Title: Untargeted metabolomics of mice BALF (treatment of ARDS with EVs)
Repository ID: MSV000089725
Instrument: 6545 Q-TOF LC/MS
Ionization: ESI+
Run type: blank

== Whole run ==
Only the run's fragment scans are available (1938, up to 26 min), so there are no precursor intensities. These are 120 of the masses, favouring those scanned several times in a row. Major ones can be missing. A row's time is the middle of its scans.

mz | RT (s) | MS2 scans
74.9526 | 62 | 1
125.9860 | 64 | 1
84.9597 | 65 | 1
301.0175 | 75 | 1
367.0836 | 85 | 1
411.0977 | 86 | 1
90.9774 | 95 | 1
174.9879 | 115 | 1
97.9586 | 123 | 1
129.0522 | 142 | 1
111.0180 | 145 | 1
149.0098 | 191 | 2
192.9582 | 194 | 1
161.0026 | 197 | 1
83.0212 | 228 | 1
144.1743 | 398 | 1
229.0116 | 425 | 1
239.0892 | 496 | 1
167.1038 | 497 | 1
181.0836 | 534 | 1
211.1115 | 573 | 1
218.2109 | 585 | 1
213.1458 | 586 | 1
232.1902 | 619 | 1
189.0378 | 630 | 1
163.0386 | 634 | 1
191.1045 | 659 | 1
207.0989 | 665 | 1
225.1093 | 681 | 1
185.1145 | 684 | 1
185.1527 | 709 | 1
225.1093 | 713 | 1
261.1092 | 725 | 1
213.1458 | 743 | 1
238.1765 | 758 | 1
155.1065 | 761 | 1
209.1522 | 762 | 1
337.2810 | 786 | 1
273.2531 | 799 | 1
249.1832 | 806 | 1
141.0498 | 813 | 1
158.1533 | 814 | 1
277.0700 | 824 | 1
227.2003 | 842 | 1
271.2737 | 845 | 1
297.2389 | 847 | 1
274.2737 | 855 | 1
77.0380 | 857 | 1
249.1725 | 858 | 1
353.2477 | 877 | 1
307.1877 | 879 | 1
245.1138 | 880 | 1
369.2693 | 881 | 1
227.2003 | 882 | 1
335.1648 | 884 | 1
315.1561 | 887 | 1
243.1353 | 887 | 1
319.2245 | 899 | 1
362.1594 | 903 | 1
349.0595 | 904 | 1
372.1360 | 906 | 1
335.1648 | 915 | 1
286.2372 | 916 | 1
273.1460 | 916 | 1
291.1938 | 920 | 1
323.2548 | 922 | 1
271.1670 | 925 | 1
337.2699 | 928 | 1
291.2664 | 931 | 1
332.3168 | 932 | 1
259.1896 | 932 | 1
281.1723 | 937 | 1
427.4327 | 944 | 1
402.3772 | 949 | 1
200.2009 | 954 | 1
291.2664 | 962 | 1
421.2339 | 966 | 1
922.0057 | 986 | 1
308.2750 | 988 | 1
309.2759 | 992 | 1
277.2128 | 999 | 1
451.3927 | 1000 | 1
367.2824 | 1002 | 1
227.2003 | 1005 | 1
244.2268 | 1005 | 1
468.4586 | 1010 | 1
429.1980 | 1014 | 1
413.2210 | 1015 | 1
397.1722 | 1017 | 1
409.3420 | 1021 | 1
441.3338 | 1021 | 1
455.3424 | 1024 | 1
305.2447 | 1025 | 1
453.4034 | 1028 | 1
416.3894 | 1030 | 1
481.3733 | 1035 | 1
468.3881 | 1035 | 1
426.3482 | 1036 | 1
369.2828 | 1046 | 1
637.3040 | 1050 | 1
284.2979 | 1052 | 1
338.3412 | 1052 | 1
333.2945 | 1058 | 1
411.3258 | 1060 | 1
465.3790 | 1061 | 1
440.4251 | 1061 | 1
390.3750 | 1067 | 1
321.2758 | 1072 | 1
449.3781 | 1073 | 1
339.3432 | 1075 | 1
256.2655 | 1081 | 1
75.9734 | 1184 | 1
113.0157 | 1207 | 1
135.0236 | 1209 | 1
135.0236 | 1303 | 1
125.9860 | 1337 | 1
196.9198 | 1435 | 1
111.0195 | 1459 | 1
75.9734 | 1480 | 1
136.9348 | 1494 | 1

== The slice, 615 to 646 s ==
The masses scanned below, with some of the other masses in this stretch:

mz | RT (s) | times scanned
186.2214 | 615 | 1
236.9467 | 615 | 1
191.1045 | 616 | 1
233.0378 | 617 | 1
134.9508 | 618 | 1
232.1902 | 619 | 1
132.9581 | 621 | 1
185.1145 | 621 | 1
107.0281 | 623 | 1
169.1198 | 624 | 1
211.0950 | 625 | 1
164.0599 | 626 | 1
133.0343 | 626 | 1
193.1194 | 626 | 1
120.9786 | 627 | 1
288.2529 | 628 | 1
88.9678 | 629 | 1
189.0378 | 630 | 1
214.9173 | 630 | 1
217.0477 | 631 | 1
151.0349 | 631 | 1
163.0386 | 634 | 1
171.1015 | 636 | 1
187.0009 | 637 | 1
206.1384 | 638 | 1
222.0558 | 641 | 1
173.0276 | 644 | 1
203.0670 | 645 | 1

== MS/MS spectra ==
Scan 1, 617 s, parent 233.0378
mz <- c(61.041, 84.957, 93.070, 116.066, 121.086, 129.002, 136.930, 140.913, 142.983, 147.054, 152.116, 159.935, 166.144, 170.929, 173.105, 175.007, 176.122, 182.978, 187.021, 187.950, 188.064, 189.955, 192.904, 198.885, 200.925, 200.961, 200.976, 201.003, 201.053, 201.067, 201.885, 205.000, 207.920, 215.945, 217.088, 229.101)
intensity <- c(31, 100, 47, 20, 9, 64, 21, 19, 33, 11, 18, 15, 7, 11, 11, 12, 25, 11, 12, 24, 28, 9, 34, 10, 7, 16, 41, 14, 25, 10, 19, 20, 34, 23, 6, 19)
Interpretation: Not annotated.

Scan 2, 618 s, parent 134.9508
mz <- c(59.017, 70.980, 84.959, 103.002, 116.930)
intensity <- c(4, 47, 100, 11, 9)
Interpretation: Likely inorganic or metal-containing ion. Confidence 0.80.

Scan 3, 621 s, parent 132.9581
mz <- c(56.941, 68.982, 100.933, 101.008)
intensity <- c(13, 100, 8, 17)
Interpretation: Likely inorganic or metal-containing ion. Confidence 0.80.

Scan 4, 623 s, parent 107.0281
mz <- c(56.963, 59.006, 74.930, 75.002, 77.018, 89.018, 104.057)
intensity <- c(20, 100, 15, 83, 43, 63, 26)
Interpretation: Precursor loses H2O to 89.018, CH2O to 77.018, CH4O to 75.002.

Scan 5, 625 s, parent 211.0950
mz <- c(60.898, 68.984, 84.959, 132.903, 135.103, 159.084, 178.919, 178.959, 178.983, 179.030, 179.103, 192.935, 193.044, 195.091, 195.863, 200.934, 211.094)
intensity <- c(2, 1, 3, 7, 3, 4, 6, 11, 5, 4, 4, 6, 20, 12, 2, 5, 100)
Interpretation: Tentative composition C9H16NaO4+. This ion alone may not settle the call.

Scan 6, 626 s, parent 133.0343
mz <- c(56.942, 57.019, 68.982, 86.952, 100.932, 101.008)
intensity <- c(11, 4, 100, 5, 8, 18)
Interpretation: Reads as magnesium adduct ion (MgC3H9O4+). Confidence 0.74.

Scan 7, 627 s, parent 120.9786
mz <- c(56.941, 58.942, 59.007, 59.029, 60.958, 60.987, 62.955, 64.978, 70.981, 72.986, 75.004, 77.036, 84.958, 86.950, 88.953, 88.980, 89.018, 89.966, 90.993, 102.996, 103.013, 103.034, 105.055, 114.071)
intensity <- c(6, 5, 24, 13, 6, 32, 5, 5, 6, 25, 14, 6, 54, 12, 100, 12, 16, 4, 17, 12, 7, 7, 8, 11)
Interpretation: Likely inorganic or metal-containing ion. Confidence 0.80.

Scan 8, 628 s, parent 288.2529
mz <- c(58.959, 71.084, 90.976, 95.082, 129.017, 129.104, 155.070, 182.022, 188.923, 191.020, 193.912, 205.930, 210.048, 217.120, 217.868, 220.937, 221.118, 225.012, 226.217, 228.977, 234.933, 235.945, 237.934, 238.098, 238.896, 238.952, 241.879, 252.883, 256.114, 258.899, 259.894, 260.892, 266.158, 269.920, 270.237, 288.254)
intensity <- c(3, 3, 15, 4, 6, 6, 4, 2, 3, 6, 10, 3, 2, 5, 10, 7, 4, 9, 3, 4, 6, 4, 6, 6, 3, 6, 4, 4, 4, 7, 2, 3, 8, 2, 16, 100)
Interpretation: Tentative composition C16H34NO3+. A better scan would help confirm this.

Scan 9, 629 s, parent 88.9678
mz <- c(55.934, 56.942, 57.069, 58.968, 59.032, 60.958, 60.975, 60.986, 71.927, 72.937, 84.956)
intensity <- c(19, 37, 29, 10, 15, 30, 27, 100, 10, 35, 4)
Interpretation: Likely inorganic or metal-containing ion. Confidence 0.80.

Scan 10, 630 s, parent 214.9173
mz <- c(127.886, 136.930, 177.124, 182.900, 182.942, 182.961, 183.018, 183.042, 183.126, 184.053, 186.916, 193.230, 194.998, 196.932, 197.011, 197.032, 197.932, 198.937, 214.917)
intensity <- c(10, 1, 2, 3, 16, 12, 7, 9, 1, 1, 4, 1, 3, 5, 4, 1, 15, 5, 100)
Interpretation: Likely inorganic or metal-containing ion. A better scan would help confirm this. Confidence 0.56.

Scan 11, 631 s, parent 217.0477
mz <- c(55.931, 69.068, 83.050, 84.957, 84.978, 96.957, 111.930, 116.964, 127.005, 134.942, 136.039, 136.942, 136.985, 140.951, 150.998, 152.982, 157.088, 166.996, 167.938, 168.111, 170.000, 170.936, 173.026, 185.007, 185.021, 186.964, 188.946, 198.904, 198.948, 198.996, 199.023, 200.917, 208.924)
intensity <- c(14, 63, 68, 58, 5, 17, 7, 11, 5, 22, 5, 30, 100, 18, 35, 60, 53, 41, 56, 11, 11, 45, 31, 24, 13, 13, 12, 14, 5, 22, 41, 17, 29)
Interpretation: Tentative composition C10H10NaO4+. Much of the strong signal is not assigned to this ion.

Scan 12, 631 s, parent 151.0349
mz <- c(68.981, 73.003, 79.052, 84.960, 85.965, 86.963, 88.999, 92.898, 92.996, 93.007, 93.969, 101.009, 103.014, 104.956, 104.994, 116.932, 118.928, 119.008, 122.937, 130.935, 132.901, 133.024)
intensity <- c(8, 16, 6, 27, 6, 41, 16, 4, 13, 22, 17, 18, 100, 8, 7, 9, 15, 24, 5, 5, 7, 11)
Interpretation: Precursor loses H2O to 133.024, CH4O to 119.008.

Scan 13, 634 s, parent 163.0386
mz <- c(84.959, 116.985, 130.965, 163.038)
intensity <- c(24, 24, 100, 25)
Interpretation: Likely inorganic or metal-containing ion. Confidence 0.80.

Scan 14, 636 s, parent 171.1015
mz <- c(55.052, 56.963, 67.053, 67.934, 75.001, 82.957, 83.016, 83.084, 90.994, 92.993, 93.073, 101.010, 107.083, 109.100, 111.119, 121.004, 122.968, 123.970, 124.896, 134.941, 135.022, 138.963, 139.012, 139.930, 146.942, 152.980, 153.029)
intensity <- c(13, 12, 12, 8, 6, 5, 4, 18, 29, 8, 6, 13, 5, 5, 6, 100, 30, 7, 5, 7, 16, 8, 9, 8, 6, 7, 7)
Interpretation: Composition C9H15O3+; not identified further. A better scan would help confirm this. Much of the strong signal is not assigned to this ion.

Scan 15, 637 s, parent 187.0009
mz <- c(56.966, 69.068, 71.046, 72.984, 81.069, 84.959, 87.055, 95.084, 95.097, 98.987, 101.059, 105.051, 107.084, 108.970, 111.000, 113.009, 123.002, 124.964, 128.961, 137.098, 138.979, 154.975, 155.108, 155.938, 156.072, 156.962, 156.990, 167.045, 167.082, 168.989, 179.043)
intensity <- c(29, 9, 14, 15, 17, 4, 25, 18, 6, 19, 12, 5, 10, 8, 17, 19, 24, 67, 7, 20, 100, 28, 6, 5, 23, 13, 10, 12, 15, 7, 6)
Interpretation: C3H8O7P+; most likely C3H7O7P as [M+H]+. No structure assigned.

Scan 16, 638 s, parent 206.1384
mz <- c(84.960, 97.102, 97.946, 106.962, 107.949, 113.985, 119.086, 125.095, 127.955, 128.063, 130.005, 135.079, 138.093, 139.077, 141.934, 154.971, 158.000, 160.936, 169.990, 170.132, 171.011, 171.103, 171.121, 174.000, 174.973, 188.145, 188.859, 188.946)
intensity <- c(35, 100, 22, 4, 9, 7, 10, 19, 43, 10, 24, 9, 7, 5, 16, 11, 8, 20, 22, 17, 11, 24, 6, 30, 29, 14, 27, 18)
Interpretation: Tentative composition C9H20NO4+. Much of the strong signal is not assigned to this ion.

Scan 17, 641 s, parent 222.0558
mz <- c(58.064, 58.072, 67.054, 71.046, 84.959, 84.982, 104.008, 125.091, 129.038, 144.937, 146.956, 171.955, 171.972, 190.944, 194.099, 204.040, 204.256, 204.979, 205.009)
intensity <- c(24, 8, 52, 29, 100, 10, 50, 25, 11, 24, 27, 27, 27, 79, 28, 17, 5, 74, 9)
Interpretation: Composition C9H13NNaO2S+; not identified further. This ion alone may not settle the call. Much of the strong signal is not assigned to this ion.

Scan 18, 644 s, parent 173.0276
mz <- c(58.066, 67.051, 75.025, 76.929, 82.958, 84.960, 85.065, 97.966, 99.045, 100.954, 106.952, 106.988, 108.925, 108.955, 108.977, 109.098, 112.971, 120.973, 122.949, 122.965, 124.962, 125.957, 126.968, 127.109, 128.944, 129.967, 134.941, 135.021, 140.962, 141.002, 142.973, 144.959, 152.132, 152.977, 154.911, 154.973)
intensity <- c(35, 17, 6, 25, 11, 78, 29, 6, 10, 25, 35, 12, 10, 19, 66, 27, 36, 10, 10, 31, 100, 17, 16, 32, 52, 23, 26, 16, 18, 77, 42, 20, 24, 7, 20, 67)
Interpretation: Precursor loses CH4O to 141.002.

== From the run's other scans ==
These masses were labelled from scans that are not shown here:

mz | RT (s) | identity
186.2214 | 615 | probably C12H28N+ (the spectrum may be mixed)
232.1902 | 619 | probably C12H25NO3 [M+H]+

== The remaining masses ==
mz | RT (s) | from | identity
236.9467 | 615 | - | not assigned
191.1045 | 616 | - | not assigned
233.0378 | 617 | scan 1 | not assigned
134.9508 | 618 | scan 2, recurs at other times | probably an inorganic or metal-containing ion (perhaps background, or a peak's tail)
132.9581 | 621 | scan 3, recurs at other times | probably an inorganic or metal-containing ion (perhaps background, or a peak's tail)
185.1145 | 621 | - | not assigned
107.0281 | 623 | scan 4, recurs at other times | not assigned (perhaps background, or a peak's tail)
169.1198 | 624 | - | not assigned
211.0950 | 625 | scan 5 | tentatively C9H16NaO4+
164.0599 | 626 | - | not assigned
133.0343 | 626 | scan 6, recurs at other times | probably a magnesium adduct ion (perhaps background, or a peak's tail)
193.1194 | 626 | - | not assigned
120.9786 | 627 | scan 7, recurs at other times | probably an inorganic or metal-containing ion (perhaps background, or a peak's tail)
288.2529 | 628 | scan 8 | tentatively C16H34NO3+
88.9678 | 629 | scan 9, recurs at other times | probably an inorganic or metal-containing ion (perhaps background, or a peak's tail)
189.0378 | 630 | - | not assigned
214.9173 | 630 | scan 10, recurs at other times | probably an inorganic or metal-containing ion (perhaps background, or a peak's tail)
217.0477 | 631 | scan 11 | tentatively C10H10NaO4+ (the spectrum may be mixed)
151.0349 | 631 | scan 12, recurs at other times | not assigned (perhaps background, or a peak's tail)
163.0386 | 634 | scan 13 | probably an inorganic or metal-containing ion
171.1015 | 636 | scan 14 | probably C9H15O3+ (the spectrum may be mixed)
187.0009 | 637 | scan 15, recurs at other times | probably C3H7O7P [M+H]+ (perhaps background, or a peak's tail)
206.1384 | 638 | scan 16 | tentatively C9H20NO4+ (the spectrum may be mixed)
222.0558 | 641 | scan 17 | probably C9H13NNaO2S+ (the spectrum may be mixed)
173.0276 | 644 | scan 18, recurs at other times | not assigned (perhaps background, or a peak's tail)
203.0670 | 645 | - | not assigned